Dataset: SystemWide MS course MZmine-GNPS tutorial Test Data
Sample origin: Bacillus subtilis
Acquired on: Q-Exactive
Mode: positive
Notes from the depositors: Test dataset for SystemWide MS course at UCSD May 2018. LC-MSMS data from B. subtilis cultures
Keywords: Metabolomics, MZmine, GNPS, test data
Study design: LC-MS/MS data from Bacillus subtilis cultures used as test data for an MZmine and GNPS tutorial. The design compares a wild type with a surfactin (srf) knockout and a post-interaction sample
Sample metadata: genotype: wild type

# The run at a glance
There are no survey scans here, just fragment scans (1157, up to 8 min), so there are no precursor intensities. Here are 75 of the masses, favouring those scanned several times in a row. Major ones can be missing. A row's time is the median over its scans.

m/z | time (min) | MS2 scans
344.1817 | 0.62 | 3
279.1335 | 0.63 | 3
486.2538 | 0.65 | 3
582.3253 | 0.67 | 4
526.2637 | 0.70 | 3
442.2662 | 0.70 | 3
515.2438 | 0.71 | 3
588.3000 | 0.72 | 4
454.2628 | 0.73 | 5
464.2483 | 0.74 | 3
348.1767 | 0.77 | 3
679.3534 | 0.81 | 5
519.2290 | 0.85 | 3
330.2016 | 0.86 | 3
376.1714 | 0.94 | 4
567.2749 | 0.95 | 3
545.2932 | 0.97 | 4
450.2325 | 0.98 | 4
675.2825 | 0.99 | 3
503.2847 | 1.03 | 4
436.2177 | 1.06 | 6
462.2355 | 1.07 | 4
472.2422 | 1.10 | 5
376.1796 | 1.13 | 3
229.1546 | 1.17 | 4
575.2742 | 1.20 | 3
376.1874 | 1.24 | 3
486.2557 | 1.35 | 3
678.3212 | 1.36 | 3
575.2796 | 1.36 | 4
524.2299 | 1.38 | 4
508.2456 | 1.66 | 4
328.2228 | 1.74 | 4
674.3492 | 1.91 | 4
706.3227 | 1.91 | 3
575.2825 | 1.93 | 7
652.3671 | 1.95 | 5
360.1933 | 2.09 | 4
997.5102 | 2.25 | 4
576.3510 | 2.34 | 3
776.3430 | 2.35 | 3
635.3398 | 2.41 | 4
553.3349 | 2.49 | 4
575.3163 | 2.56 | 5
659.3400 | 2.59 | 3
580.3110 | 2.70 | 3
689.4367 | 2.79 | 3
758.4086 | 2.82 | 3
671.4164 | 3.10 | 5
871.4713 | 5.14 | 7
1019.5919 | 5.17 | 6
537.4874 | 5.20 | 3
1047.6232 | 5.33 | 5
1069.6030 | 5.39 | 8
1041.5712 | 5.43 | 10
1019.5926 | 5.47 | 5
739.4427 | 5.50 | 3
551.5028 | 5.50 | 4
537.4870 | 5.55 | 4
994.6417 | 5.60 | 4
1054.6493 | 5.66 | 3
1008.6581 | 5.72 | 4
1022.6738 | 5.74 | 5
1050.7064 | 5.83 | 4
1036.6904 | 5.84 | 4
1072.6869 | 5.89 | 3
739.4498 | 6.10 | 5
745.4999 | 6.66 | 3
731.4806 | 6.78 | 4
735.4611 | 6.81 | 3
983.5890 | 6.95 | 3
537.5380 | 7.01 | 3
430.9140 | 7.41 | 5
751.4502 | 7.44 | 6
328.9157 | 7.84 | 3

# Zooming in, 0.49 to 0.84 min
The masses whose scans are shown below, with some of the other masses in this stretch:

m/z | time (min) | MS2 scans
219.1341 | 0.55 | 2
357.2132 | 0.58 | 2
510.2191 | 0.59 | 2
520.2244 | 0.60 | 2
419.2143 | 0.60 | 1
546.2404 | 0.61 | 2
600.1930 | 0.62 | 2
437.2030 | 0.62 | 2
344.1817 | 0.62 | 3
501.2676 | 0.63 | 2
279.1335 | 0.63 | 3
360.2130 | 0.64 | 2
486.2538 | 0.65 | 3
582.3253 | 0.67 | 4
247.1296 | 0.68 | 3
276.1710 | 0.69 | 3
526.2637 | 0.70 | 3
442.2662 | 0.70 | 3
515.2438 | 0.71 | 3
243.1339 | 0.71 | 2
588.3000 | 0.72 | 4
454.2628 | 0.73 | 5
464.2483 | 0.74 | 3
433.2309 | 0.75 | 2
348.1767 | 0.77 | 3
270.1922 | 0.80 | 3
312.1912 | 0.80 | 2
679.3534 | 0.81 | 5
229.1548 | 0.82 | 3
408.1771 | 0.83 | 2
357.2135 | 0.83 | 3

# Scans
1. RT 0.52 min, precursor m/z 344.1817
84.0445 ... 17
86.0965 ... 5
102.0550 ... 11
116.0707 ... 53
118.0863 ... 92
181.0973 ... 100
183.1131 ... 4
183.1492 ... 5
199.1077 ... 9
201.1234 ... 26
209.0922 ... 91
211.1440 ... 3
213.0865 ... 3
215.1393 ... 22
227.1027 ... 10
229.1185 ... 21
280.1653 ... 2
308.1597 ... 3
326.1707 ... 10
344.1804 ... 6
[M+H]+ of C15H25N3O6; probably Glu-Val-Pro, CC(C)C(NC(=O)C(N)CCC(=O)O)C(=O)N1CCCC1C(=O)O or a near isomer. Confidence 0.71. Likely class: Carboxylic acids and derivatives.
Peak formulas, by exact mass: 84.0445 C4H6NO+; 86.0965 C5H12N+; 102.0550 C4H8NO2+; 116.0707 C5H10NO2+; 118.0863 C5H12NO2+; 181.0973 C9H13N2O2+ (loss of C6H13NO4); 183.1492 C10H19N2O+ (loss of C5H7NO5); 199.1077 C9H15N2O3+ (loss of C6H11NO3); 201.1234 C9H17N2O3+ (loss of C6H9NO3); 209.0922 C10H13N2O3+ (loss of C5H13NO3); 215.1393 C10H19N2O3+ (loss of C5H7NO3); 227.1027 C10H15N2O4+ (loss of C5H11NO2); 229.1185 C10H17N2O4+ (loss of C5H9NO2); 326.1707 C15H24N3O5+ (loss of H2O); 344.1804 C15H26N3O6+ precursor

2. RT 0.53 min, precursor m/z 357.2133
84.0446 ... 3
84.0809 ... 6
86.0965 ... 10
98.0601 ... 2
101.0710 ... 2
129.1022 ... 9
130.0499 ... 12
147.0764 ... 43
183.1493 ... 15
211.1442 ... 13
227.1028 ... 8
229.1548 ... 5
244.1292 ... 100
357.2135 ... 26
Tentatively Ile-Pro-Gln, CCC(C)C(N)C(=O)N1CCCC1C(=O)NC(CCC(N)=O)C(=O)O or a related isomer (C16H28N4O5, [M+H]+). Confidence 0.53.
Peak formulas, by exact mass: 84.0809 C5H10N+; 86.0965 C5H12N+; 129.1022 C6H13N2O+; 130.0499 C5H8NO3+; 147.0764 C5H11N2O3+; 183.1493 C10H19N2O+ (loss of C6H10N2O4); 211.1442 C11H19N2O2+ (loss of C5H10N2O3); 227.1028 C10H15N2O4+ (loss of C6H14N2O); 229.1548 C11H21N2O3+ (loss of C5H8N2O2); 244.1292 C10H18N3O4+ (loss of C6H11NO); 357.2135 C16H29N4O5+ precursor
Structure candidates for C16H28N4O5 [M+H]+, most likely first: Ile-Pro-Gln, CCC(C)C(N)C(=O)N1CCCC1C(=O)NC(CCC(N)=O)C(=O)O: 38%; Leu-Pro-Gln, CC(C)CC(N)C(=O)N1CCCC1C(=O)NC(CCC(N)=O)C(=O)O: 20%; other: 42%

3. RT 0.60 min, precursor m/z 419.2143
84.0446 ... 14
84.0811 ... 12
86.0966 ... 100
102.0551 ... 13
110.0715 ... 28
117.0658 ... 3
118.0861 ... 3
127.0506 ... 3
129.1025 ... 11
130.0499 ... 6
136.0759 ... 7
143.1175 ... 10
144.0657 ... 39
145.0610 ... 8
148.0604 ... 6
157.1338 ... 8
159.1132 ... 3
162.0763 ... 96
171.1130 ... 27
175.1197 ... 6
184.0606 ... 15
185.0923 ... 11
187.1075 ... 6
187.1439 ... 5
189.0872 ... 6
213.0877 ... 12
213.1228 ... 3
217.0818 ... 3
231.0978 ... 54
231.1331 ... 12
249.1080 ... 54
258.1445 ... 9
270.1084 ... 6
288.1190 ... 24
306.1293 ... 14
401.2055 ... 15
Small ions: 171.1130 C8H15N2O2+, 162.0763 C6H12NO4+, 157.1338 C8H17N2O+, 145.0610 C5H9N2O3+, 144.0657 C6H10NO3+, 136.0759 C8H10NO+, 130.0499 C5H8NO3+, 129.1025 C6H13N2O+, 110.0715 C5H8N3+, 102.0551 C4H8NO2+, 86.0966 C5H12N+, 84.0811 C5H10N+, 84.0446 C4H6NO+. Commonly read as 110.0715 (histidine immonium), 86.0966 (leucine or isoleucine immonium), though other structures fit. Formula candidates: C17H31N4O8+ 0.25. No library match.

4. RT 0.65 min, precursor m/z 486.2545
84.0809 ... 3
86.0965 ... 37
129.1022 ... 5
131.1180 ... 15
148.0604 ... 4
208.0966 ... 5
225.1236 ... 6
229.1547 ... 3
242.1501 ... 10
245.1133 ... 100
Best ion formula, uncertain: C21H36N5O8+. Confidence 0.82.
Peak formulas, by exact mass: 86.0965 C5H12N+; 129.1022 C6H13N2O+; 131.1180 C6H15N2O+; 208.0966 C11H14NO3+; 225.1236 C11H17N2O3+; 242.1501 C11H20N3O3+; 245.1133 C10H17N2O5+

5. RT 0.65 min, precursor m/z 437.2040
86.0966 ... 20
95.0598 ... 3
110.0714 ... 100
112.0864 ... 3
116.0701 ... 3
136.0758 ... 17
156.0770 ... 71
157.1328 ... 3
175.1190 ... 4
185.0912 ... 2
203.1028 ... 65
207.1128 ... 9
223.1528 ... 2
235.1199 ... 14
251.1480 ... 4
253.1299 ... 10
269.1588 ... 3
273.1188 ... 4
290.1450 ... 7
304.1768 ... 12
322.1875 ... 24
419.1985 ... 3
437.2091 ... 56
Small ions: 156.0770 C6H10N3O2+, 136.0758 C8H10NO+, 110.0714 C5H8N3+, 86.0966 C5H12N+. Commonly read as 136.0758 (tyrosine immonium), 110.0714 (histidine immonium), 86.0966 (leucine or isoleucine immonium), though other structures fit. Formula: undetermined. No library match.

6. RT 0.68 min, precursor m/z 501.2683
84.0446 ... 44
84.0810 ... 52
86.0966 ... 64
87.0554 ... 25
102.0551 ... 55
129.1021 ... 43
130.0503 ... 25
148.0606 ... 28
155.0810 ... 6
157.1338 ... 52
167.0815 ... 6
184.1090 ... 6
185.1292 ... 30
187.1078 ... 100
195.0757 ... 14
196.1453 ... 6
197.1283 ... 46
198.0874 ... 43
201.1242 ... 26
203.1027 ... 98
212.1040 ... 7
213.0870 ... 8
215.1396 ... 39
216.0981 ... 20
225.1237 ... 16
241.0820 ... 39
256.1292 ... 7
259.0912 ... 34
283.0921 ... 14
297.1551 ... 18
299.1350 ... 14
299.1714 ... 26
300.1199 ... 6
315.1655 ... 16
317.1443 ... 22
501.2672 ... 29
Best ion formula, uncertain: C21H37N6O8+. A better scan would help confirm this. Confidence 0.69.
Peak formulas, by exact mass: 84.0446 C4H6NO+; 84.0810 C5H10N+; 86.0966 C5H12N+; 87.0554 C3H7N2O+; 102.0551 C4H8NO2+; 129.1021 C6H13N2O+; 130.0503 C5H8NO3+; 148.0606 C5H10NO4+; 155.0810 C7H11N2O2+; 157.1338 C8H17N2O+; 167.0815 C8H11N2O2+; 184.1090 C8H14N3O2+; 185.1292 C9H17N2O2+; 187.1078 C8H15N2O3+; 195.0757 C9H11N2O3+; 196.1453 C10H18N3O+; 197.1283 C10H17N2O2+; 198.0874 C8H12N3O3+; 201.1242 C9H17N2O3+; 203.1027 C8H15N2O4+; 213.0870 C9H13N2O4+; 215.1396 C10H19N2O3+; 216.0981 C8H14N3O4+; 225.1237 C11H17N2O3+; 241.0820 C10H13N2O5+; 256.1292 C11H18N3O4+; 259.0912 C8H13N5O5+•; 283.0921 C12H15N2O6+; 299.1350 C12H19N4O5+; 300.1199 C12H18N3O6+; 315.1655 C13H23N4O5+ (loss of C8H14N2O3); 501.2672 C21H37N6O8+ precursor

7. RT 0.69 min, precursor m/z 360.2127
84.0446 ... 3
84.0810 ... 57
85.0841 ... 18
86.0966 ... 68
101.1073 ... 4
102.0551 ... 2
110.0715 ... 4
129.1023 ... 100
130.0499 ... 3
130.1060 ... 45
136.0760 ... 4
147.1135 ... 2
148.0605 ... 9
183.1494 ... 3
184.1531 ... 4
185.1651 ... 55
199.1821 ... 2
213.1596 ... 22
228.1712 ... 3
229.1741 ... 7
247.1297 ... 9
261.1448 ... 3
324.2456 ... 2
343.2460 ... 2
Likely formula C16H29N3O6 ([M+H]+, ion C16H30N3O6+). Confidence 0.96. Likely class: Polypeptides.
Peak formulas, by exact mass: 84.0810 C5H10N+; 86.0966 C5H12N+; 101.1073 C5H13N2+; 129.1023 C6H13N2O+; 148.0605 C5H10NO4+; 185.1651 C10H21N2O+ (loss of C6H9NO5); 213.1596 C11H21N2O2+ (loss of C5H9NO4); 247.1297 C10H19N2O5+ (loss of C6H11NO)
Structure candidates for C16H29N3O6 [M+H]+, most likely first: Val-Ile-Glu, CCC(C)C(NC(=O)C(N)C(C)C)C(=O)NC(CCC(=O)O)C(=O)O: 6%; Leu-Val-Glu, CC(C)CC(N)C(=O)NC(C(=O)NC(CCC(=O)O)C(=O)O)C(C)C: 4%; Ile-Val-Glu, CCC(C)C(N)C(=O)NC(C(=O)NC(CCC(=O)O)C(=O)O)C(C)C: 4%; other: 86%

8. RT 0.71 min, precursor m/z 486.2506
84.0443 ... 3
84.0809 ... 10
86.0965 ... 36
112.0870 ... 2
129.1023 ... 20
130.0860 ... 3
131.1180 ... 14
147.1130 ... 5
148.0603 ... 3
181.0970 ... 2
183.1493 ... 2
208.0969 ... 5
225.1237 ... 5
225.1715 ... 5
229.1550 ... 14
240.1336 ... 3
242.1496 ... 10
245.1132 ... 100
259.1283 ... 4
Small ions: 147.1130 C6H15N2O2+, 131.1180 C6H15N2O+, 129.1023 C6H13N2O+, 86.0965 C5H12N+, 84.0809 C5H10N+. Commonly read as 86.0965 (leucine or isoleucine immonium), though other structures fit. Formula: undetermined. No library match.

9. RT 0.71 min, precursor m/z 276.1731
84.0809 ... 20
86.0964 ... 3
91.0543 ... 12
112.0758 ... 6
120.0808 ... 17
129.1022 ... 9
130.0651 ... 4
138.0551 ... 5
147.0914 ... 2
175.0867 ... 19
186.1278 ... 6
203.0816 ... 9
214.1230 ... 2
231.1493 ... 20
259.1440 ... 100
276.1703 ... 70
Small ions: 129.1022 C6H13N2O+, 120.0808 C8H10N+, 112.0758 C6H10NO+, 91.0543 C7H7+, 84.0809 C5H10N+. Commonly read as 120.0808 (phenylalanine immonium), 84.0809 (lysine or pipecolate immonium), though other structures fit. Formula: undetermined. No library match.

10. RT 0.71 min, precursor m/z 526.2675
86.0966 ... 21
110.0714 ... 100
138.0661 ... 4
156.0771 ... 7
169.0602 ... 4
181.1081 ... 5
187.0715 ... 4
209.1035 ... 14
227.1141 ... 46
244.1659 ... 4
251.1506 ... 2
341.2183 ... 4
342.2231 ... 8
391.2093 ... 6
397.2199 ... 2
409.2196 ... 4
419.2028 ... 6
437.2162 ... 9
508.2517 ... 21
Small ions: 156.0771 C6H10N3O2+, 110.0714 C5H8N3+, 86.0966 C5H12N+. Commonly read as 110.0714 (histidine immonium), 86.0966 (leucine or isoleucine immonium), though other structures fit. Formula: undetermined. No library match.

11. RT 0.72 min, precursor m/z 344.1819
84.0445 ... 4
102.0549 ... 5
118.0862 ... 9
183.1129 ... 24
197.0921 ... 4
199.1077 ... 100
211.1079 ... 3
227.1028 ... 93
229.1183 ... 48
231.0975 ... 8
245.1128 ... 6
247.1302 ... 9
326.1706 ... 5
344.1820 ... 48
Tentatively Pro-Glu-Val, CC(C)C(NC(=O)C(CCC(=O)O)NC(=O)C1CCCN1)C(=O)O or a related isomer (C15H25N3O6, [M+H]+). Confidence 0.62. Likely class: Carboxylic acids and derivatives.
Peak formulas, by exact mass: 84.0445 C4H6NO+; 102.0549 C4H8NO2+; 118.0862 C5H12NO2+; 183.1129 C9H15N2O2+ (loss of C6H11NO4); 197.0921 C9H13N2O3+ (loss of C6H13NO3); 199.1077 C9H15N2O3+ (loss of C6H11NO3); 227.1028 C10H15N2O4+ (loss of C5H11NO2); 229.1183 C10H17N2O4+ (loss of C5H9NO2); 231.0975 C9H15N2O5+ (loss of C6H11NO); 245.1128 C10H17N2O5+ (loss of C5H9NO); 326.1706 C15H24N3O5+ (loss of H2O); 344.1820 C15H26N3O6+ precursor

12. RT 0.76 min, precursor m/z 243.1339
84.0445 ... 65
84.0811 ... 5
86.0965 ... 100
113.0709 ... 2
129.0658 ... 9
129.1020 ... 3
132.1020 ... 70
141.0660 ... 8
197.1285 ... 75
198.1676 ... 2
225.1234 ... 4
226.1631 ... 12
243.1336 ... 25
Ion formula C11H19N2O4+; adduct and structure open. Confidence 1.00. Likely class: Carboxylic acids and derivatives.
Peak formulas, by exact mass: 84.0445 C4H6NO+ (loss of C7H13NO3); 84.0811 C5H10N+ (loss of C6H9NO4); 86.0965 C5H12N+ (loss of C6H7NO4); 129.0658 C5H9N2O2+ (loss of C6H10O2); 132.1020 C6H14NO2+ (loss of C5H5NO2); 141.0660 C6H9N2O2+ (loss of C5H10O2); 197.1285 C10H17N2O2+ (loss of CH2O2); 243.1336 C11H19N2O4+ precursor

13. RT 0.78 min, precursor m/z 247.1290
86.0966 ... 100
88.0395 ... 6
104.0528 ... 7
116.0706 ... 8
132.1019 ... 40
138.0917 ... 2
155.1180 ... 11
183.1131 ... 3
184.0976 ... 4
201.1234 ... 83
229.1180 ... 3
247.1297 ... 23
Ion formula C10H19N2O5+; adduct and structure open. Confidence 1.00.
Peak formulas, by exact mass: 86.0966 C5H12N+ (loss of C5H7NO5); 88.0395 C3H6NO2+ (loss of C7H13NO3); 116.0706 C5H10NO2+ (loss of C5H9NO3); 132.1019 C6H14NO2+ (loss of C4H5NO3); 155.1180 C8H15N2O+ (loss of C2H4O4); 201.1234 C9H17N2O3+ (loss of CH2O2); 247.1297 C10H19N2O5+ precursor

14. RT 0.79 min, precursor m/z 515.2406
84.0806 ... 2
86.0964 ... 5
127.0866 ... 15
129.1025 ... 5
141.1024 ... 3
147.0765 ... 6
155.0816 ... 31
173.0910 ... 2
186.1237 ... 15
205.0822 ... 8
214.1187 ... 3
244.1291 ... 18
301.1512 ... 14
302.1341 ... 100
Small ions: 155.0816 C7H11N2O2+, 147.0765 C5H11N2O3+, 129.1025 C6H13N2O+, 127.0866 C6H11N2O+, 86.0964 C5H12N+. Formula: undetermined. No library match.

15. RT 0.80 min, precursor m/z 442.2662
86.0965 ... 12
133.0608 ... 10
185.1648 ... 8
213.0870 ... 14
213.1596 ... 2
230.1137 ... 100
Likely formula C20H35N5O6 ([M+H]+, ion C20H36N5O6+). Confidence 0.98.
Peak formulas, by exact mass: 86.0965 C5H12N+; 133.0608 C4H9N2O3+; 185.1648 C10H21N2O+; 213.0870 C9H13N2O4+; 230.1137 C9H16N3O4+
Structure candidates for C20H35N5O6 [M+H]+, most likely first: CCC(C)C(N)C(=O)NC(C(=O)N1CCCC1C(=O)NC(CC(N)=O)C(=O)O)C(C)C (in silico): 10%; CC(C)CC(N)C(=O)NC(C(=O)N1CCCC1C(=O)NC(CC(N)=O)C(=O)O)C(C)C (in silico): 7%; other: 83%

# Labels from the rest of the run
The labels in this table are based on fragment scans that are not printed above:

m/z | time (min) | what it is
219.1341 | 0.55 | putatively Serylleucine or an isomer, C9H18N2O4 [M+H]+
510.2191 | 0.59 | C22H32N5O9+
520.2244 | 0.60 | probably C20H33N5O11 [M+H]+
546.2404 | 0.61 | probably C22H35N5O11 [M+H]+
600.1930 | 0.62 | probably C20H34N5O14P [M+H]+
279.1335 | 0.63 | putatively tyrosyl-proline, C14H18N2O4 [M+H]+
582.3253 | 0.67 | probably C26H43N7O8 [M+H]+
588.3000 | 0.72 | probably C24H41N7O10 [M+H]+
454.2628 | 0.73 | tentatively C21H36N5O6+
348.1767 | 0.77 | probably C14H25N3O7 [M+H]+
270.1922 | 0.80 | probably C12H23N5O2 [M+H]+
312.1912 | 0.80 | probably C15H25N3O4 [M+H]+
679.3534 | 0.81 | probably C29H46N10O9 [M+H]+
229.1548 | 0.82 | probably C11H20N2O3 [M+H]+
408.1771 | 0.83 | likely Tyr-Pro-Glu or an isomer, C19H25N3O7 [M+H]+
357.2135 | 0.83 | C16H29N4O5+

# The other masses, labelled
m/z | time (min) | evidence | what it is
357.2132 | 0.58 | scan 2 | tentatively Ile-Pro-Gln or an isomer, C16H28N4O5 [M+H]+
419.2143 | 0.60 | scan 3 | unlabelled
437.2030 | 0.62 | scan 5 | unlabelled
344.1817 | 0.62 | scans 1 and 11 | likely Glu-Val-Pro or an isomer, C15H25N3O6 [M+H]+
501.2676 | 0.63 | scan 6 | tentatively C21H37N6O8+
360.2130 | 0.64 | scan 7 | probably C16H29N3O6 [M+H]+
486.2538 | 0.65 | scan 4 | tentatively C21H36N5O8+
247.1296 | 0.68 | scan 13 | C10H19N2O5+
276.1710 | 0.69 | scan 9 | unlabelled
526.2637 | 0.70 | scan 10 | unlabelled
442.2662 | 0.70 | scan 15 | probably C20H35N5O6 [M+H]+
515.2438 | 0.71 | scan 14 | unlabelled
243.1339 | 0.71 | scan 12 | C11H19N2O4+
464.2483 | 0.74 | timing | probably [M+Na]+ of the molecule that gives 442.2662 (C20H35N5O6)
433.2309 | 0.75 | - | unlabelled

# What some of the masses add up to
- At 0.70 min, 2 masses probably come from one molecule, C20H35N5O6: 442.2662 [M+H]+ and 464.2483 [M+Na]+.